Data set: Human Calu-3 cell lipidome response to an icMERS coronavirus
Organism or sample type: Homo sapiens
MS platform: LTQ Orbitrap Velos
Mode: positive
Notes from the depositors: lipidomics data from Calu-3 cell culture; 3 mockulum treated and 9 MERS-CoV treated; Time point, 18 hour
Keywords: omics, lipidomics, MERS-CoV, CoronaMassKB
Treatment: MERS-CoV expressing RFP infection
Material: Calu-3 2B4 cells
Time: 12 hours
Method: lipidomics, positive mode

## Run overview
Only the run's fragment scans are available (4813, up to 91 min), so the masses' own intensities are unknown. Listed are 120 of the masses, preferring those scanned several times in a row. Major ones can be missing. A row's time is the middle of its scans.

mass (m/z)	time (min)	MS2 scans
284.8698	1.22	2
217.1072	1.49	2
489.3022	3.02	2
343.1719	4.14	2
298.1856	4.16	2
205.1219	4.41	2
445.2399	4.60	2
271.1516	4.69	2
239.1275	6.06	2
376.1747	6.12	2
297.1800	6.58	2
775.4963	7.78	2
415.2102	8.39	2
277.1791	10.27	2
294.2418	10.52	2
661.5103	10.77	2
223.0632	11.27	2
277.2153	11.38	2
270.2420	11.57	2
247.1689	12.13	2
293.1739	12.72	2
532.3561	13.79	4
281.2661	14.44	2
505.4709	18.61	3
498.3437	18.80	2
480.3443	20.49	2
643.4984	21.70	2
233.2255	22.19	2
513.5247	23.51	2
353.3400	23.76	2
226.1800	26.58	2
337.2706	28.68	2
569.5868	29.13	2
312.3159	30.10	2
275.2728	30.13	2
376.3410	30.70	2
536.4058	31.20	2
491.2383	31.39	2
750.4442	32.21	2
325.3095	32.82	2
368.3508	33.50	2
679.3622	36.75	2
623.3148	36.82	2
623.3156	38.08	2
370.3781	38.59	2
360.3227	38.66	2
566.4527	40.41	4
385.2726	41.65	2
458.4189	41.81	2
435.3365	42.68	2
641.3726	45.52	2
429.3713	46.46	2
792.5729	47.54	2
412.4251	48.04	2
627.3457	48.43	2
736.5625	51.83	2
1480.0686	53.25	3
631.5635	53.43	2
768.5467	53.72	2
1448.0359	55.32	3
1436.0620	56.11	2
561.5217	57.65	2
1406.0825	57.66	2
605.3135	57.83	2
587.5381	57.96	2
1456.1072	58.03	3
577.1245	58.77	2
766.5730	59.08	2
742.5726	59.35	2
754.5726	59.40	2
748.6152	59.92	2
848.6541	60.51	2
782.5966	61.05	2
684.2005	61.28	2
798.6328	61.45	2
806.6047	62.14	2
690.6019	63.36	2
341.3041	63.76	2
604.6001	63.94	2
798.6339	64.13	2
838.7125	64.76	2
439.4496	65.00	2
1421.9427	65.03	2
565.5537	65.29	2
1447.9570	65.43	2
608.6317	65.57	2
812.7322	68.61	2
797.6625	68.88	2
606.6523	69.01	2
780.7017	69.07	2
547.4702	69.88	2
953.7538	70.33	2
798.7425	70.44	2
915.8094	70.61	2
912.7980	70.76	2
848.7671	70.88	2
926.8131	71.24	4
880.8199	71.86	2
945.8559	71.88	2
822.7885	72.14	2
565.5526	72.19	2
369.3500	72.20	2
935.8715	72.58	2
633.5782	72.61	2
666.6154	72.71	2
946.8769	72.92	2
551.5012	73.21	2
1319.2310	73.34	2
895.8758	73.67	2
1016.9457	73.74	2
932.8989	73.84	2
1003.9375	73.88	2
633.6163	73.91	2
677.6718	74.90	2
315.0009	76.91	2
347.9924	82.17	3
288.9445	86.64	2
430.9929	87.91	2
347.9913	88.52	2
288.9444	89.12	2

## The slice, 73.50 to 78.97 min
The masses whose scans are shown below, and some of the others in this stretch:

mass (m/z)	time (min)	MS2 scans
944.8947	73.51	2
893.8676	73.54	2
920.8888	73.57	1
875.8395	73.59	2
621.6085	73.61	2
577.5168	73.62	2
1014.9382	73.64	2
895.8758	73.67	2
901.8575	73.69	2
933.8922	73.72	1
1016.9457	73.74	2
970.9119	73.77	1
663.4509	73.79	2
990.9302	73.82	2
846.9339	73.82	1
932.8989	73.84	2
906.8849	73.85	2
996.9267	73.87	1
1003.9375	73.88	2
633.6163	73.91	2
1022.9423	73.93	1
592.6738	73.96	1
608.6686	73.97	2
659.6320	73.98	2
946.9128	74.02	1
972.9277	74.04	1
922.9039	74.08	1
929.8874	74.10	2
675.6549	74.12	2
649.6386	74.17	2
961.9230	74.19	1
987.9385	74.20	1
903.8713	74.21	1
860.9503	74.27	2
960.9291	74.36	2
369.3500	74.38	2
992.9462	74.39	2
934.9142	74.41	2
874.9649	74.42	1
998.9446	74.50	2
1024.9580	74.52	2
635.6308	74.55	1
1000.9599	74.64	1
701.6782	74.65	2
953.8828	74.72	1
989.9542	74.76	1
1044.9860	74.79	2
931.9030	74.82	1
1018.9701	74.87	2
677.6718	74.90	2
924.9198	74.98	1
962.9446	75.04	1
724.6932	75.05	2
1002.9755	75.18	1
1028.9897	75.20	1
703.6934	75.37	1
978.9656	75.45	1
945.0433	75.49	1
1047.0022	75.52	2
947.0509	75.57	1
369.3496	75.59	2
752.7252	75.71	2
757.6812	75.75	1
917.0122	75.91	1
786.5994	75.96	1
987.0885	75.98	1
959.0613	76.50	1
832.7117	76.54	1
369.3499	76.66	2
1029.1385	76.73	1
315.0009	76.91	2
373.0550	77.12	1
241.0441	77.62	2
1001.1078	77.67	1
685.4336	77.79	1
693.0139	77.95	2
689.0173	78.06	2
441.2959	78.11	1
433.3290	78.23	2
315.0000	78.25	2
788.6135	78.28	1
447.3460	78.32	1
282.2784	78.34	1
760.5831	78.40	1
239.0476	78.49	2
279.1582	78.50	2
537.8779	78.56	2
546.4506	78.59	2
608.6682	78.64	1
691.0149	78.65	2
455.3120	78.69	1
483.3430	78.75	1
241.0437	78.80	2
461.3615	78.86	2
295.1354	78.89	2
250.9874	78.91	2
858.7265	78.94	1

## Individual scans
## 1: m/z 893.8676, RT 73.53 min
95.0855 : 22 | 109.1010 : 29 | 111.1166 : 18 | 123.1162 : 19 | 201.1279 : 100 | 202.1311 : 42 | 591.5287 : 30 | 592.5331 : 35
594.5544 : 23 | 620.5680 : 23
Ion formula probably C57H114NO5+. The selected precursor is its M+1 isotope peak.

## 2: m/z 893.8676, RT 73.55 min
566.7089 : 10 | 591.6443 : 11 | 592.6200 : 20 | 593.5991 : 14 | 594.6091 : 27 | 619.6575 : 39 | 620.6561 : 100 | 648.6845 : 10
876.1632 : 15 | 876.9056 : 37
Ion formula probably C57H114NO5+. The selected precursor is its M+1 isotope peak.

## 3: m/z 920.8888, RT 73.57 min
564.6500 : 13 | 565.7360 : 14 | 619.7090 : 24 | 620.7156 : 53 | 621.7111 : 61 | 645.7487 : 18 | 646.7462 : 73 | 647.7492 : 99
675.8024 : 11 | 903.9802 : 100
Ion formula probably C59H116NO5+. The selected precursor is its M+2 isotope peak.

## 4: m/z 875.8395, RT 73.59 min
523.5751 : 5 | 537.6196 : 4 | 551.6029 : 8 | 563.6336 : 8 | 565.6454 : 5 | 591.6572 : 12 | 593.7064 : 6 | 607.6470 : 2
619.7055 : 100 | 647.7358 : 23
The ion is C57H111O5+. A better scan would help confirm this.

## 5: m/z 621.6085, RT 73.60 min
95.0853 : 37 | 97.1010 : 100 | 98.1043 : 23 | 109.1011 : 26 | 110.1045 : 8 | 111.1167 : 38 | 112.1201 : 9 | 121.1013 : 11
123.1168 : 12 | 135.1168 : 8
By mass alone: 135.1168 C10H15+, 123.1168 C9H15+, 121.1013 C9H13+, 111.1167 C8H15+, 109.1011 C8H13+, 97.1010 C7H13+, 95.0853 C7H11+. Candidate ion formulas, none certain: C43H77N2+, score 0.21.

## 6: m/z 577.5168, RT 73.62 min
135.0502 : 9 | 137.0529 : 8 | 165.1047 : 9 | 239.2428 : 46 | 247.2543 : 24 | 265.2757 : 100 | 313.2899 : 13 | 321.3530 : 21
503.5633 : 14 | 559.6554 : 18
Ion formula probably C37H69O4+. A better scan would help confirm this. Much of the strong signal is not assigned to this ion.

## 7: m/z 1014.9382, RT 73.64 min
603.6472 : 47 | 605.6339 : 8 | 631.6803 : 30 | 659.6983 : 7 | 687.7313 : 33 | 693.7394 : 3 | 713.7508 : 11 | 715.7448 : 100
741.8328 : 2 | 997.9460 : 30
Ion formula probably C65H124NO6+. A better scan would help confirm this.

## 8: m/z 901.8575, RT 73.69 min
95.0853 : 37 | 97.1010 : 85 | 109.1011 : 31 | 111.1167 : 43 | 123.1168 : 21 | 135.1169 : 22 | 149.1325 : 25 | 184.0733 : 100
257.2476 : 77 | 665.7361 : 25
By mass alone: 149.1325 C11H17+, 135.1169 C10H15+, 123.1168 C9H15+, 111.1167 C8H15+, 109.1011 C8H13+, 97.1010 C7H13+, 95.0853 C7H11+.

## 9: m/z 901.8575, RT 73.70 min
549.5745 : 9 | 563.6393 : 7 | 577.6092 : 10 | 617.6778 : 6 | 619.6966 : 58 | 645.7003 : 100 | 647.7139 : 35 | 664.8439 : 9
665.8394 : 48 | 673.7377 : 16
The ion is C59H113O5+. A better scan would help confirm this. Much of the strong signal is not assigned to this ion.

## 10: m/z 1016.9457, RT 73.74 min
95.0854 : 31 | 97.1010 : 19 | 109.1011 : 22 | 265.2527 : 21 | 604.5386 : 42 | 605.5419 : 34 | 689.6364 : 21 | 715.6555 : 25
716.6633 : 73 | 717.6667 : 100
Ion formula probably C65H124NO6+. The selected precursor is its M+2 isotope peak.

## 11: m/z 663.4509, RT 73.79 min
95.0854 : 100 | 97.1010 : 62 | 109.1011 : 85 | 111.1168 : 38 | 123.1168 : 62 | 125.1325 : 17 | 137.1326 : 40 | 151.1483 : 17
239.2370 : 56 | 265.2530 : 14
Tentatively Tris(2,4-di-tert-butylphenyl)phosphate, CC(C)(C)c1ccc(OP(=O)(Oc2ccc(C(C)(C)C)cc2C(C)(C)C)Oc2ccc(C(C)(C)C)cc2C(C)(C)C)c(C(C)(C)C)c1 (C42H63O4P, [M+H]+). A better scan would help confirm this.
Candidates for C42H63O4P [M+H]+, with the chance of each: Tris(2,4-di-tert-butylphenyl)phosphate, CC(C)(C)c1ccc(OP(=O)(Oc2ccc(C(C)(C)C)cc2C(C)(C)C)Oc2ccc(C(C)(C)C)cc2C(C)(C)C)c(C(C)(C)C)c1, p=0.60; something else, p=0.40
Peaks: 265.2530: C18H33O+; 239.2370: C16H31O+; 151.1483: C11H19+; 137.1326: C10H17+; 125.1325: C9H17+; 123.1168: C9H15+; 111.1168: C8H15+; 109.1011: C8H13+; 97.1010: C7H13+; 95.0854: C7H11+

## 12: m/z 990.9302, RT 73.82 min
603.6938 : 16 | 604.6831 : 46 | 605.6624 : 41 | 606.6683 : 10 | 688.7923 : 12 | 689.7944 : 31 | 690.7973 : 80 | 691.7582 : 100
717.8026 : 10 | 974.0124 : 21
Ion formula probably C63H122NO6+. The selected precursor is its M+2 isotope peak.

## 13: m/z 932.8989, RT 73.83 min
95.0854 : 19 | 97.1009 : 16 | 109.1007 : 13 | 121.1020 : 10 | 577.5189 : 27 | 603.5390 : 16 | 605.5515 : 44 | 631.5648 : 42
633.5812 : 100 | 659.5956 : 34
Ion formula probably C60H118NO5+.
Peaks: 633.5812: C41H77O4+; 605.5515: C39H73O4+; 577.5189: C37H69O4+; 121.1020: C9H13+; 109.1007: C8H13+; 97.1009: C7H13+; 95.0854: C7H11+

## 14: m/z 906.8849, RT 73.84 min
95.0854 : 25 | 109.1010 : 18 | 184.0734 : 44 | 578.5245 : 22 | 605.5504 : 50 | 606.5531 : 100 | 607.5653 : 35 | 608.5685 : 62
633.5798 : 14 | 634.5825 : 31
By mass alone: 109.1010 C8H13+, 95.0854 C7H11+.

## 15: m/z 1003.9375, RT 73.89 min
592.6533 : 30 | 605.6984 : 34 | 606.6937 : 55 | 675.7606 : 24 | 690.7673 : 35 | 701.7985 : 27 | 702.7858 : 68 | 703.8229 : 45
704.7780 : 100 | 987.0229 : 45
Ion formula probably C64H124NO6+. The selected precursor is its M+1 isotope peak.

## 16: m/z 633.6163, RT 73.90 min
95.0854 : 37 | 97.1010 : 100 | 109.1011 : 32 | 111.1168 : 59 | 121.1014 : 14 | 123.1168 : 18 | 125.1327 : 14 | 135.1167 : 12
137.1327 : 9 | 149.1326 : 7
Candidate ion formulas, none certain: C42H81O3+, score 0.86. The first would be C42H80O3 as [M+H]+. If C42H81O3+: peaks explained: 149.1326 C11H17+, 137.1327 C10H17+, 135.1167 C10H15+, 125.1327 C9H17+, 123.1168 C9H15+, 121.1014 C9H13+, 111.1168 C8H15+, 109.1011 C8H13+, 97.1010 C7H13+, 95.0854 C7H11+.

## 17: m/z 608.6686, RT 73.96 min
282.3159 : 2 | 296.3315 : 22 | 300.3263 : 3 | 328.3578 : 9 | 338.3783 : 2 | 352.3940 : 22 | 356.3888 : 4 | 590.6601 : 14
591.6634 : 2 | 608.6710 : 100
C41H86NO+; most likely C41H85NO as [M+H]+. No structure assigned. Likely class: Organonitrogen compounds.
Peaks: 608.6710: C41H86NO+ (precursor); 590.6601: C41H84N+ loss of H2O; 356.3888: C23H50NO+; 352.3940: C24H50N+; 338.3783: C23H48N+; 328.3578: C21H46NO+; 300.3263: C19H42NO+; 296.3315: C20H42N+; 282.3159: C19H40N+

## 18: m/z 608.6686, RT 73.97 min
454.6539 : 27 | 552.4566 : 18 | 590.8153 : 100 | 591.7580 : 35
Reads as inorganic or metal-containing ion.

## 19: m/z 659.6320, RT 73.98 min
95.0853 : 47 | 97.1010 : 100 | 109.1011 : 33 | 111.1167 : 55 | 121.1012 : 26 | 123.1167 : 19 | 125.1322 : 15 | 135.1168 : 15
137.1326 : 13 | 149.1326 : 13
Candidate ion formulas, none certain: C44H83O3+, score 0.83. The first would be C44H82O3 as [M+H]+. If C44H83O3+: peaks explained: 149.1326 C11H17+, 137.1326 C10H17+, 135.1168 C10H15+, 125.1322 C9H17+, 123.1167 C9H15+, 121.1012 C9H13+, 111.1167 C8H15+, 109.1011 C8H13+, 97.1010 C7H13+, 95.0853 C7H11+.

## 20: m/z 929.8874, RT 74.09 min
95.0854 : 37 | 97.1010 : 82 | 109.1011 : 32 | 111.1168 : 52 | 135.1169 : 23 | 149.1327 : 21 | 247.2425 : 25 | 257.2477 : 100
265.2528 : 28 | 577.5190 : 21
C61H117O5+; most likely C61H116O5 as [M+H]+. No structure assigned.
Peaks: 577.5190: C37H69O4+; 265.2528: C18H33O+; 257.2477: C16H33O2+; 247.2425: C18H31+; 149.1327: C11H17+; 135.1169: C10H15+; 111.1168: C8H15+; 109.1011: C8H13+; 97.1010: C7H13+; 95.0854: C7H11+

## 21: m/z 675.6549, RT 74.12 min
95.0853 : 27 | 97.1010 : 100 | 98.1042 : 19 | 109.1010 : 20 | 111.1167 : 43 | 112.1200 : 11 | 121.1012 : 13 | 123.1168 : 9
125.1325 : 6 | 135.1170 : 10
By mass alone: 135.1170 C10H15+, 125.1325 C9H17+, 123.1168 C9H15+, 121.1012 C9H13+, 111.1167 C8H15+, 109.1010 C8H13+, 97.1010 C7H13+, 95.0853 C7H11+. Candidate ion formulas, none certain: C47H83N2+, score 0.10.

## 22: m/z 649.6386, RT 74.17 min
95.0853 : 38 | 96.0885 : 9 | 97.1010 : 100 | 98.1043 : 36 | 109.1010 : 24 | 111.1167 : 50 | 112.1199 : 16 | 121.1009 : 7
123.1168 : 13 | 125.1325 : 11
By mass alone: 125.1325 C9H17+, 123.1168 C9H15+, 121.1009 C9H13+, 111.1167 C8H15+, 109.1010 C8H13+, 97.1010 C7H13+, 95.0853 C7H11+. Candidate ion formulas, none certain: C45H81N2+, score 0.23.

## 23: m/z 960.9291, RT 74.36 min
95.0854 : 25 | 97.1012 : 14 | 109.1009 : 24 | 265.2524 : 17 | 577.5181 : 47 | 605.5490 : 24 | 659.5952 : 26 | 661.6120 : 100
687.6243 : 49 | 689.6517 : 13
C62H122NO5+; most likely C62H118O5 as [M+NH4]+. No structure assigned.
Peaks: 661.6120: C43H81O4+; 605.5490: C39H73O4+; 577.5181: C37H69O4+; 265.2524: C18H33O+; 109.1009: C8H13+; 97.1012: C7H13+; 95.0854: C7H11+

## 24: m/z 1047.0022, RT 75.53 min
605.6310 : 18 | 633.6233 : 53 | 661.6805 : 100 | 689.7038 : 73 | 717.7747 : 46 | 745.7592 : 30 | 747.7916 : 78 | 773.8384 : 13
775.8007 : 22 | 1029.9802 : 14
Ion formula probably C67H132NO6+.

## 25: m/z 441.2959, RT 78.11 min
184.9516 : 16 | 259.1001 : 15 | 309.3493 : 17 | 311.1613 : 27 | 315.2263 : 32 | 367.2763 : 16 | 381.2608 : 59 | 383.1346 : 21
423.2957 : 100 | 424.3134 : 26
Ion formula probably C26H42NaO4+. Another ion of the same compound would help confirm this.

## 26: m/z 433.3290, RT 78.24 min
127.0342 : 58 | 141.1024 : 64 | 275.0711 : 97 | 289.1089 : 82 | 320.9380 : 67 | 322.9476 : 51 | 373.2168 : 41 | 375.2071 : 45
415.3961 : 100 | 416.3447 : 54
Ion formula probably C27H45O4+. A better scan would help confirm this. Much of the strong signal is not assigned to this ion.

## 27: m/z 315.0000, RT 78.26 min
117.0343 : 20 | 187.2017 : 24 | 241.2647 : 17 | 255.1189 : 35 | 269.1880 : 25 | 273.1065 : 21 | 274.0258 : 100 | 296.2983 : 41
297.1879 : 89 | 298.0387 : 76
Reads as inorganic or metal-containing ion. A better scan would help confirm this.

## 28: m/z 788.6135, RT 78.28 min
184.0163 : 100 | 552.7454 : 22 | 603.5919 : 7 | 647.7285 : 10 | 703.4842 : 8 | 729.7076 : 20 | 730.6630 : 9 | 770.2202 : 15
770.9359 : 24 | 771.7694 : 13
Tentatively the lipid PC 36:1 (C44H86NO8P, [M+H]+).

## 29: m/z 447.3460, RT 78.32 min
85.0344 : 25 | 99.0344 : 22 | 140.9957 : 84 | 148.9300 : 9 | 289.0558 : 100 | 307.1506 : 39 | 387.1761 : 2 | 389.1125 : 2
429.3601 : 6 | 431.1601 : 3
Ion formula probably C28H47O4+. A better scan would help confirm this. Much of the strong signal is not assigned to this ion.

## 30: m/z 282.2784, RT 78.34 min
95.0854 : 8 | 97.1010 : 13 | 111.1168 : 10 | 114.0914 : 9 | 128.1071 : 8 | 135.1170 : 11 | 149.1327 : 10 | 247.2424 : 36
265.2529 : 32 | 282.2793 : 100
Tentatively the lipid FA 18:1 amide (C18H35NO, [M+H]+).
Peaks: 282.2793: C18H36NO+ (precursor); 265.2529: C18H33O+ loss of NH3; 247.2424: C18H31+ loss of H2O + NH3; 149.1327: C11H17+; 135.1170: C10H15+; 128.1071: C7H14NO+; 114.0914: C6H12NO+; 111.1168: C8H15+; 97.1010: C7H13+; 95.0854: C7H11+

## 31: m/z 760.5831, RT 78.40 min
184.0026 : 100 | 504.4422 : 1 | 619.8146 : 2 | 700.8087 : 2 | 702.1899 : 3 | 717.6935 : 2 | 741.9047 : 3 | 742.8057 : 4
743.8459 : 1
The ion is C42H83NO8P+.

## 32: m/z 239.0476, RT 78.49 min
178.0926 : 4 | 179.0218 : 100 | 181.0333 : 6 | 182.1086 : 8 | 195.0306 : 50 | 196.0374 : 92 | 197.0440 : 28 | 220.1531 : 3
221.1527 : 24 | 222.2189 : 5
Reads as inorganic or metal-containing ion. A better scan would help confirm this.

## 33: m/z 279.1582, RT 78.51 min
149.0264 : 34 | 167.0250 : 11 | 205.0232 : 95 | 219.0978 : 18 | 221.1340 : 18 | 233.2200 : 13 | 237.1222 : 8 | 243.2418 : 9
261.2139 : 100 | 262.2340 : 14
Ion formula probably C16H23O4+. Much of the strong signal is not assigned to this ion.

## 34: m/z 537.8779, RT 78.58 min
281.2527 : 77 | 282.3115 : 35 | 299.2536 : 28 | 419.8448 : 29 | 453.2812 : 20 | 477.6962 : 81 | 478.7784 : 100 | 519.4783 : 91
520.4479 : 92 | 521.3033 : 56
Reads as inorganic or metal-containing ion. A better scan would help confirm this.

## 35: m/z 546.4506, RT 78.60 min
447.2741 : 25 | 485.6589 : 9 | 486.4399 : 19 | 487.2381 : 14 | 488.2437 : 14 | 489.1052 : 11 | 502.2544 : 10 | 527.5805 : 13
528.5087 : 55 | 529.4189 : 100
Ion formula probably C34H60NO4+.

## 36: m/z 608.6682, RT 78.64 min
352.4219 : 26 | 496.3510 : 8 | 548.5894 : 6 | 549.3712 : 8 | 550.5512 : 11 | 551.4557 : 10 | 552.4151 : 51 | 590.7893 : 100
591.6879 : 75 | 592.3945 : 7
Ion formula probably C41H86NO+. A better scan would help confirm this.

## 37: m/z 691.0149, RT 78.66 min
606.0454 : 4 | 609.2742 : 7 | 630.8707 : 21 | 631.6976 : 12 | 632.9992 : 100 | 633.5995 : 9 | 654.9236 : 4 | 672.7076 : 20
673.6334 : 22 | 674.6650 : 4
Reads as inorganic or metal-containing ion. A better scan would help confirm this.

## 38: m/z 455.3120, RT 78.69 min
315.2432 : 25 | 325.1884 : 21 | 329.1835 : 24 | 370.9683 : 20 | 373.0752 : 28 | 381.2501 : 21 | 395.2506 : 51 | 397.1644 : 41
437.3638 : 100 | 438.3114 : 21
Ion formula probably C27H44NaO4+. Another ion of the same compound would help confirm this.

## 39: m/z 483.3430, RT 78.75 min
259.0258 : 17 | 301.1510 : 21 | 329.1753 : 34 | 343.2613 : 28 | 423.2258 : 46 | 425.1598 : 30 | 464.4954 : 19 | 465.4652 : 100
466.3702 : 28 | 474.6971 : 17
Ion formula probably C29H48NaO4+. A better scan would help confirm this.

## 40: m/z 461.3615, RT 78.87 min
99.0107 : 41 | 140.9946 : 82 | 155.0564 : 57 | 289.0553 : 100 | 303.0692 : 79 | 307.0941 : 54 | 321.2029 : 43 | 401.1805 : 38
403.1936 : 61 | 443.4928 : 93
Ion formula probably C29H49O4+. A better scan would help confirm this. Much of the strong signal is not assigned to this ion.

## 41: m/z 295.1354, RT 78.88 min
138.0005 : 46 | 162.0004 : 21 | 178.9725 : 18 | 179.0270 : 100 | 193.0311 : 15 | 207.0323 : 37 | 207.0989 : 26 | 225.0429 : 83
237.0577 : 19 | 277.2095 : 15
Unassigned.

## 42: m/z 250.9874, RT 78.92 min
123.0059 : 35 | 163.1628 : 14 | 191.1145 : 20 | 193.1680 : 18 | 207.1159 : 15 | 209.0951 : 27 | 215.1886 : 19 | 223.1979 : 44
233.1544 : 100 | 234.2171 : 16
Reads as inorganic or metal-containing ion. A better scan would help confirm this.

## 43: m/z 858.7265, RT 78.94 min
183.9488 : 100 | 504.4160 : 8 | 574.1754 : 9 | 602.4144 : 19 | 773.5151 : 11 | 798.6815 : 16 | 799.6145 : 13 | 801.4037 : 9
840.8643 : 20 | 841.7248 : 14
Ion formula probably C50H101NO7P+. A better scan would help confirm this. Much of the strong signal is not assigned to this ion.

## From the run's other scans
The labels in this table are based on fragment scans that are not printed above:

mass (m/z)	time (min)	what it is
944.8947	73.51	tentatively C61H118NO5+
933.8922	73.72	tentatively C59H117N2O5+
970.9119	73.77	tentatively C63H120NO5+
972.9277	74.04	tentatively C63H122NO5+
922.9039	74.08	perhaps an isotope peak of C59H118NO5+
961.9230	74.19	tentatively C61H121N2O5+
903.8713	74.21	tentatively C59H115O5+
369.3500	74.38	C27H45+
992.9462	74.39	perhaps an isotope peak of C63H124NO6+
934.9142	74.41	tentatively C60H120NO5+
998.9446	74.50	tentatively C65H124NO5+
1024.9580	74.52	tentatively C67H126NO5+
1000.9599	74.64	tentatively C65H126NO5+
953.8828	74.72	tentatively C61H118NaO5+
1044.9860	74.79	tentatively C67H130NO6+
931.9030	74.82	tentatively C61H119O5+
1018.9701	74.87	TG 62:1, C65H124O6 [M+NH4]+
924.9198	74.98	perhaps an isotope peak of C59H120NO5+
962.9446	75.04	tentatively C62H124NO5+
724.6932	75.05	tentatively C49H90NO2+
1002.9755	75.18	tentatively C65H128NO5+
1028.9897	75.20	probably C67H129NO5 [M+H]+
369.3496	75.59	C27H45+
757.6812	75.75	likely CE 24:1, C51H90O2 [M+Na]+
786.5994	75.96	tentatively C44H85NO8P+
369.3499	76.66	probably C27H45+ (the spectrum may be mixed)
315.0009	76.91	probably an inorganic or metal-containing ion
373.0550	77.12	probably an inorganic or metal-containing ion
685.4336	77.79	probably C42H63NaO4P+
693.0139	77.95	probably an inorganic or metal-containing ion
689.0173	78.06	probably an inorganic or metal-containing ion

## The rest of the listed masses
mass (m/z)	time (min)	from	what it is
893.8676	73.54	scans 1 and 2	perhaps an isotope peak of C57H114NO5+
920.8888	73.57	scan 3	perhaps an isotope peak of C59H116NO5+
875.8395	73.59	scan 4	probably C57H111O5+
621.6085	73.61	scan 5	no label
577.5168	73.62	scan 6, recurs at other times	tentatively C37H69O4+ (the spectrum may be mixed) (perhaps background, or a peak's tail)
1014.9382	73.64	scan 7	tentatively C65H124NO6+
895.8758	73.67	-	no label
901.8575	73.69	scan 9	probably C59H113O5+ (the spectrum may be mixed)
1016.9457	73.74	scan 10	perhaps an isotope peak of C65H124NO6+
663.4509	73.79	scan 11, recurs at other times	tentatively Tris(2,4-di-tert-butylphenyl)phosphate, C42H63O4P [M+H]+, usually a lab contaminant (perhaps background, or a peak's tail)
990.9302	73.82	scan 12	perhaps an isotope peak of C63H122NO6+
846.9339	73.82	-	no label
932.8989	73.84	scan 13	tentatively C60H118NO5+
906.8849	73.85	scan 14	no label
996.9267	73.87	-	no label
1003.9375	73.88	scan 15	perhaps an isotope peak of C64H124NO6+
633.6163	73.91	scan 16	no label
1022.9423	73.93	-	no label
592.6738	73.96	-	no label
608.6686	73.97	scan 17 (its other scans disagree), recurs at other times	probably C41H85NO [M+H]+ (perhaps background, or a peak's tail)
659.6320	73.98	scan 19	no label
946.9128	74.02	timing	probably [M+NH4]+ of the molecule that gives 929.8874 (C61H116O5)
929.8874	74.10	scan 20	probably C61H116O5 [M+H]+
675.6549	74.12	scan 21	no label
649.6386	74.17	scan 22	no label
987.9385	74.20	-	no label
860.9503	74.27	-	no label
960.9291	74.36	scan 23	probably C62H118O5 [M+NH4]+
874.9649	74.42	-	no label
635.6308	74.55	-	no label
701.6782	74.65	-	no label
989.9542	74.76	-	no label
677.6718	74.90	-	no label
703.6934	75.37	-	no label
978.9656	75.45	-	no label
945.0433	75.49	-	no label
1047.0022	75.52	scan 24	tentatively C67H132NO6+
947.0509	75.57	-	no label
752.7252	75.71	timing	probably [M+NH4]+ of the molecule that gives 757.6812 (likely CE 24:1)
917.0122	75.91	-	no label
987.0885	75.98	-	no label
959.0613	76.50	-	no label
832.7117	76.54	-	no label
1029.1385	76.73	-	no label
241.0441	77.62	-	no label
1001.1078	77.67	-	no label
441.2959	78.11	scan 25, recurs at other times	tentatively C26H42NaO4+ (perhaps background, or a peak's tail)
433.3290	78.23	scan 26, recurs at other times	tentatively C27H45O4+ (the spectrum may be mixed) (perhaps background, or a peak's tail)
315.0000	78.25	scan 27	probably an inorganic or metal-containing ion
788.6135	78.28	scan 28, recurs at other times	tentatively PC 36:1, C44H86NO8P [M+H]+ (perhaps background, or a peak's tail)
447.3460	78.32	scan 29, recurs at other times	tentatively C28H47O4+ (the spectrum may be mixed) (perhaps background, or a peak's tail)
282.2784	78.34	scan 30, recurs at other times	tentatively FA 18:1 amide, C18H35NO [M+H]+, usually a lab contaminant (perhaps background, or a peak's tail)
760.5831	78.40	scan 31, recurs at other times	probably C42H83NO8P+ (perhaps background, or a peak's tail)
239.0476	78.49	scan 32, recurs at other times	probably an inorganic or metal-containing ion (perhaps background, or a peak's tail)
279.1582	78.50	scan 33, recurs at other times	tentatively C16H23O4+ (the spectrum may be mixed) (perhaps background, or a peak's tail)
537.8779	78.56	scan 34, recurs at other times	probably an inorganic or metal-containing ion (perhaps background, or a peak's tail)
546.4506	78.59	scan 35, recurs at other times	tentatively C34H60NO4+ (perhaps background, or a peak's tail)
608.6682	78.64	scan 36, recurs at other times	tentatively C41H86NO+ (perhaps background, or a peak's tail)
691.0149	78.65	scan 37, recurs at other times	probably an inorganic or metal-containing ion (perhaps background, or a peak's tail)
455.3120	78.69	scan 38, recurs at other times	tentatively C27H44NaO4+ (perhaps background, or a peak's tail)
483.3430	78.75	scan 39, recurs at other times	tentatively C29H48NaO4+ (perhaps background, or a peak's tail)
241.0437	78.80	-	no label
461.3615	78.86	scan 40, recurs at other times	tentatively C29H49O4+ (the spectrum may be mixed) (perhaps background, or a peak's tail)
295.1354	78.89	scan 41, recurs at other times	no label (perhaps background, or a peak's tail)
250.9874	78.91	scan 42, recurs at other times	probably an inorganic or metal-containing ion (perhaps background, or a peak's tail)
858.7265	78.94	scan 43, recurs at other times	tentatively C50H101NO7P+ (the spectrum may be mixed) (perhaps background, or a peak's tail)

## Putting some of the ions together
- At 74.10 min, 2 masses probably come from one molecule, C61H116O5: 929.8874 [M+H]+ and 946.9128 [M+NH4]+.
- At 75.75 min, 2 masses probably come from one molecule, likely CE 24:1 (C51H90O2): 757.6812 [M+Na]+ and 752.7252 [M+NH4]+.